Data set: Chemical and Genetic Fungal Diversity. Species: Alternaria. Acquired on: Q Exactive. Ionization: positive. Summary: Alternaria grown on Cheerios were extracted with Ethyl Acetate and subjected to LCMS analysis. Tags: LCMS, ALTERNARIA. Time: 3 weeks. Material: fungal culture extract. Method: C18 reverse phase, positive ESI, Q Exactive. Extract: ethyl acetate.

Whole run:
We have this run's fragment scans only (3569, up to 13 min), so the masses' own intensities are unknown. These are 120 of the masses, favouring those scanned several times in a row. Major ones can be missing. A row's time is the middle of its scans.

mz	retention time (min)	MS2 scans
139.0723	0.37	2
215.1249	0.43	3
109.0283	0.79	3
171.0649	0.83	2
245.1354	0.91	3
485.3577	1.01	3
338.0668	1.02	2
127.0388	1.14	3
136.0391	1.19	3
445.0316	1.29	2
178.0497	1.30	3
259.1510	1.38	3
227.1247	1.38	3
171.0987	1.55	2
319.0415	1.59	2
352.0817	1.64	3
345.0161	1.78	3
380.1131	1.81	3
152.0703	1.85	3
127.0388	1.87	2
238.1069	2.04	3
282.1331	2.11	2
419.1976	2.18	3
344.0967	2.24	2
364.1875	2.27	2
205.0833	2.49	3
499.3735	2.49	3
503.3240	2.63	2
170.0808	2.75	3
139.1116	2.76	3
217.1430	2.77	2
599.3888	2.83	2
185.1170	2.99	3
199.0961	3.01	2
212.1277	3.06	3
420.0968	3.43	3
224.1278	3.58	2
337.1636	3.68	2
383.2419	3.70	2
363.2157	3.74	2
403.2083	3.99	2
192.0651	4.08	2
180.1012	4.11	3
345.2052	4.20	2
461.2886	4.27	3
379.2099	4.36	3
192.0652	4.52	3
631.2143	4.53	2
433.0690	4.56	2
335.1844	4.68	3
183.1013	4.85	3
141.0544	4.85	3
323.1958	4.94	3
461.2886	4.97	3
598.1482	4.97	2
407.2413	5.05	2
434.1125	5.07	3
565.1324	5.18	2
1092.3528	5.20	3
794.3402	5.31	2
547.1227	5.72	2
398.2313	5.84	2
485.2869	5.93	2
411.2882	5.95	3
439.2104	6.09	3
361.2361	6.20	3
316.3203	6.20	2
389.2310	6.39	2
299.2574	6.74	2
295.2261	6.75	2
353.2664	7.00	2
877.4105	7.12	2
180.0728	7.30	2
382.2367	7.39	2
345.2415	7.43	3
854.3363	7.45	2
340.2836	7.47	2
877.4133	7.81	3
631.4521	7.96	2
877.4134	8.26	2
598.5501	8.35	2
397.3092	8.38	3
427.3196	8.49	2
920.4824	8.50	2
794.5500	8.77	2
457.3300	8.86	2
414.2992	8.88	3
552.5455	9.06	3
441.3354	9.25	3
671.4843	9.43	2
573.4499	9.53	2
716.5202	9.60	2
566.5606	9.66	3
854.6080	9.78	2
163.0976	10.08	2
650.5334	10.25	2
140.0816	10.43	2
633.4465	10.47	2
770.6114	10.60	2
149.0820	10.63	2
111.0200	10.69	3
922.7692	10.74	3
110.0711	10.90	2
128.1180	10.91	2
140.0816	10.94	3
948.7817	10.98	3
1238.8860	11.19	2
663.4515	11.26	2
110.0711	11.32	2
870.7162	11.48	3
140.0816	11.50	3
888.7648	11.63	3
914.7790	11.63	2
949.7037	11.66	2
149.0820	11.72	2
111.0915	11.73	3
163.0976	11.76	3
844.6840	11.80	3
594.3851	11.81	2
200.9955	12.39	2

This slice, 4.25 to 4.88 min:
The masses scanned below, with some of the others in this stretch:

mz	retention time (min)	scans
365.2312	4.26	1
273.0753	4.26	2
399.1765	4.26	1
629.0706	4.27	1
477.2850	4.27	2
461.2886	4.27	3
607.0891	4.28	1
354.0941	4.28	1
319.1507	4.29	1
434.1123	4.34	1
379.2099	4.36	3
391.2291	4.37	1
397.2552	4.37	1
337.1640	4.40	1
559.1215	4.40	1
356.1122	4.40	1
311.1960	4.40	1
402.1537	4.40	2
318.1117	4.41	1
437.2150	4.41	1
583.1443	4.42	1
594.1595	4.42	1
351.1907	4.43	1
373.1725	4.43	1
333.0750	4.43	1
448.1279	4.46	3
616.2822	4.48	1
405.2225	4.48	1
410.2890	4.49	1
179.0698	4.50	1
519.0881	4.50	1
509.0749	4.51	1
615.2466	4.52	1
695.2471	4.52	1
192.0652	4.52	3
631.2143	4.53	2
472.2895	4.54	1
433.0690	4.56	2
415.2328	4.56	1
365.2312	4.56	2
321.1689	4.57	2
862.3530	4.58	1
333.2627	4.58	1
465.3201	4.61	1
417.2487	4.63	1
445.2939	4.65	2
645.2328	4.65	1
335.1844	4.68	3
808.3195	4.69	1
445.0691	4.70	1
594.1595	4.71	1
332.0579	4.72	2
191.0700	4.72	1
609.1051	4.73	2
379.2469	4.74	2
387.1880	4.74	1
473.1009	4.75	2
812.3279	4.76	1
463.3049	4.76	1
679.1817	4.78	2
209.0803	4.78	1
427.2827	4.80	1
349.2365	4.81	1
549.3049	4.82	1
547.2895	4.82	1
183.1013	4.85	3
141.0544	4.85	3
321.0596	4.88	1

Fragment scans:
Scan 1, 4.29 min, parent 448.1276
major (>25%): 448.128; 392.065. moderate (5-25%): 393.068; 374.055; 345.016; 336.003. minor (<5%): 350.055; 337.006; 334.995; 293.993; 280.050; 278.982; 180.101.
Likely metal adduct ion. Estimated probability 0.50.

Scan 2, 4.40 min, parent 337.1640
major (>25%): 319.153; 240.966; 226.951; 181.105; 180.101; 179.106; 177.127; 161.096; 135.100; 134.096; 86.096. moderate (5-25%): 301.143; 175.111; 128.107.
Precursor loses H2O to 319.153, 2 H2O to 301.143, C6H10O5 to 175.111. Small ions: 134.096 C9H12N+, 128.107 C7H14NO+, 86.096 C5H12N+. Possible markers: 86.096 (leucine or isoleucine immonium). Formula: undetermined. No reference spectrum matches.

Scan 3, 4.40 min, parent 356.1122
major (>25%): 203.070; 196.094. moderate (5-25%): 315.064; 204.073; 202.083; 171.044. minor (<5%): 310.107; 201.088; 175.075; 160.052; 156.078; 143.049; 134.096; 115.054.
Composition C19H18NO6+; not identified further.

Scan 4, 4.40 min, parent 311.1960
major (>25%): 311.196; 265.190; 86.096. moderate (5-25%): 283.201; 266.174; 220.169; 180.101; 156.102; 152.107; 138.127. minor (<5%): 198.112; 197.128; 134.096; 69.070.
Best ion formula, uncertain: C16H27N2O4+. This scan alone may not settle the call. Estimated probability 0.75.
Assigned peaks:
  311.196: precursor
  283.201: C15H27N2O3+ (loss of CO)
  266.174: C15H24NO3+ (loss of CH3NO)
  265.190: C15H25N2O2+ (loss of CH2O2)
  220.169: C14H22NO+ (loss of C2H5NO3)
  198.112: C10H16NO3+ (loss of C6H11NO)
  197.128: C10H17N2O2+ (loss of C6H10O2)
  180.101: C10H14NO2+ (loss of C6H13NO2)
  156.102: C8H14NO2+ (loss of C8H13NO2)
  152.107: C9H14NO+ (loss of C7H13NO3)
  138.127: C9H16N+ (loss of C7H11NO4)
  134.096: C9H12N+ (loss of C7H15NO4)
  86.096: C5H12N+
  69.070: C5H9+

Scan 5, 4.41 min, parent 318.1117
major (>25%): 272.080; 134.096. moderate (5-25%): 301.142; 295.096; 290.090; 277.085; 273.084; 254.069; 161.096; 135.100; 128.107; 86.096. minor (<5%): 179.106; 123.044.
Small ions: 134.096 C9H12N+, 128.107 C7H14NO+, 86.096 C5H12N+. Formula: undetermined. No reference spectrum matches.

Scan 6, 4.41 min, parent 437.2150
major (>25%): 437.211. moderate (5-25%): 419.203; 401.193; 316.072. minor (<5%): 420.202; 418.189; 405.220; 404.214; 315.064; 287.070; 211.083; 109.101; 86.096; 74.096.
Precursor loses 2 H2O to 401.193. Small ions: 109.101 C8H13+, 86.096 C5H12N+, 74.096 C4H12N+. Formula: undetermined. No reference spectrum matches.

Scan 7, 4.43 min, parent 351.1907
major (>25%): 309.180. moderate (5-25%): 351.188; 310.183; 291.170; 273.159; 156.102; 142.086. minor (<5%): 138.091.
Precursor loses C2H2O to 309.180, C2H4O2 to 291.170. Tentative formulas, best first: C18H27N2O5+, score 0.82. Top candidate: [M+H]+ of C18H26N2O5. Under C18H27N2O5+: peaks explained: 309.180 C16H25N2O4+, 291.170 C16H23N2O3+, 273.159 C16H21N2O2+, 156.102 C8H14NO2+, 142.086 C7H12NO2+. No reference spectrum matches.

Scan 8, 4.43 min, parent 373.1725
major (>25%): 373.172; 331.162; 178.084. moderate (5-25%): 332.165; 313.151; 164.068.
Best ion formula, uncertain: C18H26N2NaO5+. Estimated probability 0.58.
Assigned peaks:
  373.172: precursor
  331.162: C16H24N2NaO4+ (loss of C2H2O)
  313.151: C16H22N2NaO3+ (loss of C2H4O2)
  178.084: C8H13NNaO2+ (loss of C10H13NO3)
  164.068: C7H11NNaO2+
Ranked candidates for C18H26N2O5 [M+Na]+:
  0.06 COC(=O)C(Cc1ccc(O)cc1)NC(=O)C(CC(C)C)NC(C)=O
  0.05 COc1ccc(N(CCC(=O)NCC2CCCO2)C(C)=O)c(OC)c1
  0.04 COc1ccc(N(CCNC(=O)C2CCOCC2)C(C)=O)c(OC)c1
  0.85 other

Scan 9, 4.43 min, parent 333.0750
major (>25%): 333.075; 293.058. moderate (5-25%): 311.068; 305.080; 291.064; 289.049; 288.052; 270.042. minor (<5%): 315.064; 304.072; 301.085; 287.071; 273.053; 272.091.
Composition C20H13O5+; not identified further. This scan alone may not settle the call.

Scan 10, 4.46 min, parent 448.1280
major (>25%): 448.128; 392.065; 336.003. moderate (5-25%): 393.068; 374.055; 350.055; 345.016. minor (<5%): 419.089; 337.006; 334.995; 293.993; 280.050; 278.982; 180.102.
Likely metal adduct ion. Estimated probability 0.50.

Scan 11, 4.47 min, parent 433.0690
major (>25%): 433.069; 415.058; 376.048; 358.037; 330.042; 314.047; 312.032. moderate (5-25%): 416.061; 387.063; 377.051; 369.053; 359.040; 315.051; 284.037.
Reads as iron adduct ion (FeC18H21N2O7+). Estimated probability 0.57.

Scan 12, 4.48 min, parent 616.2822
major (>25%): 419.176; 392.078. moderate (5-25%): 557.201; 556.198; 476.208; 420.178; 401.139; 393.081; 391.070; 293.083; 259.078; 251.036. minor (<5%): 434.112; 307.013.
Tentative formulas, best first: C33H41F3N3O3S+, score 0.24. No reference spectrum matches.

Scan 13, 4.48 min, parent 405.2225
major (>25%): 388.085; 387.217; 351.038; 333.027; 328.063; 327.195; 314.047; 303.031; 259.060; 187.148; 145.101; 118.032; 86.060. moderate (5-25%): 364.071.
Best ion formula, uncertain: C21H34NaO6+. This scan alone may not settle the call.

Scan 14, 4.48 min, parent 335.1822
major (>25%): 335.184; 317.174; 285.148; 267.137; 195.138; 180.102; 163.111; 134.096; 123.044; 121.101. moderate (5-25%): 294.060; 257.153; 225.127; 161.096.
Small ions: 163.111 C11H15O+, 134.096 C9H12N+, 123.044 C7H7O2+, 121.101 C9H13+. Formula: undetermined. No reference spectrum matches.

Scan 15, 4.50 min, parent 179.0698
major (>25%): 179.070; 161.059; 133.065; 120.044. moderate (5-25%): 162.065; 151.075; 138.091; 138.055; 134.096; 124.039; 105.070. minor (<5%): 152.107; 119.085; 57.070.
Likely formula C10H10O3 ([M+H]+, ion C10H11O3+). This scan alone may not settle the call. Estimated probability 0.85.
Assigned peaks:
  179.070: precursor
  161.059: C10H9O2+ (loss of H2O)
  151.075: C9H11O2+ (loss of CO)
  133.065: C9H9O+ (loss of CH2O2)
  105.070: C8H9+ (loss of C2H2O3)

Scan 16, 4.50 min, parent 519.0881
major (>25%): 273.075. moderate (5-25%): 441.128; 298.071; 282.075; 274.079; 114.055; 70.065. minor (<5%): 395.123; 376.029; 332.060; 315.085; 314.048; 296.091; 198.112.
Small ions: 114.055 C5H8NO2+, 70.065 C4H8N+. Tentative formulas, best first: C23H23N2O8S2+, score 0.31. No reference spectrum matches.

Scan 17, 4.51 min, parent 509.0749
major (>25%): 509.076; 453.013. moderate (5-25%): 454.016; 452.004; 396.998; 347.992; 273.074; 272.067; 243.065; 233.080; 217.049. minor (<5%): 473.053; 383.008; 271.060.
Precursor loses C4H8 to 453.013. Tentative formulas, best first: C23H17N4O8S+, score 0.10. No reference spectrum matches.

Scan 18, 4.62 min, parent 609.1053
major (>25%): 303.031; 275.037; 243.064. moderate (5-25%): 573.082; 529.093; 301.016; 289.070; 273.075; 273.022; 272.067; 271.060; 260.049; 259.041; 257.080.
Best ion formula, uncertain: C30H25O12S+. This scan alone may not settle the call. Estimated probability 0.79.
Assigned peaks:
  573.082: C30H21O10S+ (loss of 2 H2O)
  529.093: C29H21O8S+ (loss of CH4O4)
  303.031: C15H11O5S+
  301.016: C15H9O5S+
  289.070: C15H13O6+
  275.037: C14H11O4S+
  273.075: C15H13O5+
  273.022: C14H9O4S+
  272.067: C15H12O5+•
  271.060: C15H11O5+
  260.049: C14H12O3S+•
  259.041: C14H11O3S+
  257.080: C15H13O4+
  243.064: C14H11O4+

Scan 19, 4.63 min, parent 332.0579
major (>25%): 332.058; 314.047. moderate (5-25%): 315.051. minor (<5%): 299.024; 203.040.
Best ion formula, uncertain: C16H14NO5S+. Estimated probability 0.51.
Assigned peaks:
  332.058: precursor
  314.047: C16H12NO4S+ (loss of H2O)
Ranked candidates for C16H13NO5S [M+H]+:
  0.17 Altenusinoide B, COc1cc(O)c(C(=O)O)c(-c2cc(O)c3ncsc3c2C)c1
  0.10 Altenusinoide A, COc1cc(O)c(C(=O)O)c(-c2c(C)cc(O)c3ncsc23)c1
  0.73 other

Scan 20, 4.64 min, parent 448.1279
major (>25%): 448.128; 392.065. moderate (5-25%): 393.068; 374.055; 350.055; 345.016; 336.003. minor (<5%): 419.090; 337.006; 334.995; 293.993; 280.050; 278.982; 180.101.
Likely metal adduct ion. Estimated probability 0.50.

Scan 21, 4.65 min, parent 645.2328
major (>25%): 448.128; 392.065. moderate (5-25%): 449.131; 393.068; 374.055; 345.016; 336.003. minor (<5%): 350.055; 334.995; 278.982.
Best ion formula, uncertain: C33H39O13+. What was isolated is the M+2 isotope of that ion.

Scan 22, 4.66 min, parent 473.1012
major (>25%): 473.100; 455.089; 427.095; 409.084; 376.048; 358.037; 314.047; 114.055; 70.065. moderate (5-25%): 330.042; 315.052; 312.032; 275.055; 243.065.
Likely formula C22H20N2O8S ([M+H]+, ion C22H21N2O8S+). Estimated probability 0.80.
Assigned peaks:
  473.100: precursor
  455.089: C22H19N2O7S+ (loss of H2O)
  427.095: C21H19N2O6S+ (loss of CH2O2)
  409.084: C21H17N2O5S+ (loss of CH2O2 + H2O)
  376.048: C17H14NO7S+ (loss of C5H7NO)
  358.037: C17H12NO6S+ (loss of C5H9NO2)
  330.042: C16H12NO5S+ (loss of C6H9NO3)
  314.047: C16H12NO4S+ (loss of C6H9NO4)
  312.032: C16H10NO4S+ (loss of C6H11NO4)
  275.055: C14H11O6+ (loss of C8H10N2O2S)
  114.055: C5H8NO2+
  70.065: C4H8N+

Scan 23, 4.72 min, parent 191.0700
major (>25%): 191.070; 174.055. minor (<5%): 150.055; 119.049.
Composition C11H11O3+; not identified further. This scan alone may not settle the call.

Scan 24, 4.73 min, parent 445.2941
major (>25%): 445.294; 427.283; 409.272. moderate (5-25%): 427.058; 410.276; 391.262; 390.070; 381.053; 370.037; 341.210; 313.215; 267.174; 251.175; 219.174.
Likely formula C27H40O5 ([M+H]+, ion C27H41O5+). Estimated probability 0.78.
Assigned peaks:
  445.294: precursor
  427.283: C27H39O4+ (loss of H2O)
  409.272: C27H37O3+ (loss of 2 H2O)
  391.262: C27H35O2+ (loss of 3 H2O)
  341.210: C22H29O3+ (loss of C5H12O2)
  313.215: C21H29O2+ (loss of C6H12O3)
  267.174: C19H23O+ (loss of C8H18O4)
  219.174: C15H23O+

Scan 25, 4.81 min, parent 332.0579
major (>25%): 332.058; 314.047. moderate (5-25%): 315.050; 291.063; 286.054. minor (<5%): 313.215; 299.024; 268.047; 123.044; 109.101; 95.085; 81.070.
Best ion formula, uncertain: C16H14NO5S+. Estimated probability 0.51.
Assigned peaks:
  332.058: precursor
  314.047: C16H12NO4S+ (loss of H2O)
Ranked candidates for C16H13NO5S [M+H]+:
  0.16 Altenusinoide B, COc1cc(O)c(C(=O)O)c(-c2cc(O)c3ncsc3c2C)c1
  0.10 Altenusinoide A, COc1cc(O)c(C(=O)O)c(-c2c(C)cc(O)c3ncsc23)c1
  0.74 other

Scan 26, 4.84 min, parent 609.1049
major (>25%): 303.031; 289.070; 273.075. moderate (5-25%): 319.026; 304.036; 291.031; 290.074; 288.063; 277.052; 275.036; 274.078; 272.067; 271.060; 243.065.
Likely formula C30H24O12S ([M+H]+, ion C30H25O12S+). Estimated probability 0.75.
Assigned peaks:
  319.026: C15H11O6S+
  303.031: C15H11O5S+
  291.031: C14H11O5S+
  289.070: C15H13O6+
  277.052: C14H13O4S+
  275.036: C14H11O4S+
  273.075: C15H13O5+
  272.067: C15H12O5+•
  271.060: C15H11O5+
  243.065: C14H11O4+

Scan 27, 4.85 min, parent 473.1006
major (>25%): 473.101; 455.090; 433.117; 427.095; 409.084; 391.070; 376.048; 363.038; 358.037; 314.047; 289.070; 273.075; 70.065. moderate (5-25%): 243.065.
Likely formula C22H20N2O8S ([M+H]+, ion C22H21N2O8S+). Estimated probability 0.76.
Assigned peaks:
  473.101: precursor
  455.090: C22H19N2O7S+ (loss of H2O)
  427.095: C21H19N2O6S+ (loss of CH2O2)
  409.084: C21H17N2O5S+ (loss of CH2O2 + H2O)
  391.070: C18H17NO7S+•
  376.048: C17H14NO7S+ (loss of C5H7NO)
  358.037: C17H12NO6S+ (loss of C5H9NO2)
  314.047: C16H12NO4S+ (loss of C6H9NO4)
  70.065: C4H8N+

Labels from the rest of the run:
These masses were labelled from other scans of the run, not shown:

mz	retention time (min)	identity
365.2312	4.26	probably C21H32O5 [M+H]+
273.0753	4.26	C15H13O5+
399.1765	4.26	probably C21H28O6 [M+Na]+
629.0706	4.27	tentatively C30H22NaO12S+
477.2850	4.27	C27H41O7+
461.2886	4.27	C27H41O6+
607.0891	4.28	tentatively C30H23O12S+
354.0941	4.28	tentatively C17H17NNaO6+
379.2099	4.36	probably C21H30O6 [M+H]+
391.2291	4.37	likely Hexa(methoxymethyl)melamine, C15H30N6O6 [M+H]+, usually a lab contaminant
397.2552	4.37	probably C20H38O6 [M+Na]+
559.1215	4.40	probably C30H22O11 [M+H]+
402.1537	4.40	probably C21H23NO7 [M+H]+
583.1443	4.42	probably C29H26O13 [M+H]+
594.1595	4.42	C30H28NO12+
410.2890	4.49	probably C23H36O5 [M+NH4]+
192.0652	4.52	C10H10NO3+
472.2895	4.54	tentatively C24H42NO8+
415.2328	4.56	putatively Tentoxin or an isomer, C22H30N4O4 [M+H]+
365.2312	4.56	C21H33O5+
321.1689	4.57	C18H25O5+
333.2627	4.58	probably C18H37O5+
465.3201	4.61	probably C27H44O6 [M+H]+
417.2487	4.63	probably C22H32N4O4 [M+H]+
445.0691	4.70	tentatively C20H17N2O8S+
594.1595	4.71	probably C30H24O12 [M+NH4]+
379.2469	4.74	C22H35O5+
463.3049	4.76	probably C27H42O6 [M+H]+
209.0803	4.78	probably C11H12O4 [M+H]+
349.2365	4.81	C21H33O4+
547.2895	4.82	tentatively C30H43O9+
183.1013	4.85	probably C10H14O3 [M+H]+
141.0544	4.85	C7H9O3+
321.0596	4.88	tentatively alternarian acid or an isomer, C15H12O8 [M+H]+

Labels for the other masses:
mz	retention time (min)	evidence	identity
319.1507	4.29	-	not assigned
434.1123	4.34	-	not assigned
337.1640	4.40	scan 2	not assigned
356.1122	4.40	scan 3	probably C19H18NO6+
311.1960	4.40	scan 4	tentatively C16H27N2O4+
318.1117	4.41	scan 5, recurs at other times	not assigned (perhaps background, or a peak's tail)
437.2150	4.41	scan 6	not assigned
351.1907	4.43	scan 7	not assigned
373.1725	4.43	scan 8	tentatively C18H26N2NaO5+
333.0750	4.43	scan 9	probably C20H13O5+
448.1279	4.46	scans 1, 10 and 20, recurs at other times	probably a metal adduct ion (perhaps background, or a peak's tail)
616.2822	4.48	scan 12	not assigned
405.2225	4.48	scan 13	tentatively C21H34NaO6+
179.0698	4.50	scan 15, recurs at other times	probably C10H10O3 [M+H]+ (perhaps background, or a peak's tail)
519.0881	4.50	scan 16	not assigned
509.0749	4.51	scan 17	not assigned
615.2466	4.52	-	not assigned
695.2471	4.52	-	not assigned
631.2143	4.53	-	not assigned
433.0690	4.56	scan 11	probably an iron adduct ion
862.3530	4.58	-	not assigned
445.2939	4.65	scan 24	probably C27H40O5 [M+H]+
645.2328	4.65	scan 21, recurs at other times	perhaps an isotope peak of C33H39O13+ (perhaps background, or a peak's tail)
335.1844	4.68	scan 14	not assigned
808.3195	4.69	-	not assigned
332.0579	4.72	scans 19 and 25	tentatively C16H14NO5S+
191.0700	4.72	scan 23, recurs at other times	probably C11H11O3+ (perhaps background, or a peak's tail)
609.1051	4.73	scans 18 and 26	probably C30H24O12S [M+H]+
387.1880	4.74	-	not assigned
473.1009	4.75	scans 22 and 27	probably C22H20N2O8S [M+H]+
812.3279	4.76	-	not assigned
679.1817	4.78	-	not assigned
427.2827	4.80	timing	probably [M+H-2H2O]+ of the molecule that gives 463.3049 (C27H42O6)
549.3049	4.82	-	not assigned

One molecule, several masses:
- At 4.76 min, 2 masses probably come from one molecule, C27H42O6: 463.3049 [M+H]+ and 427.2827 [M+H-2H2O]+.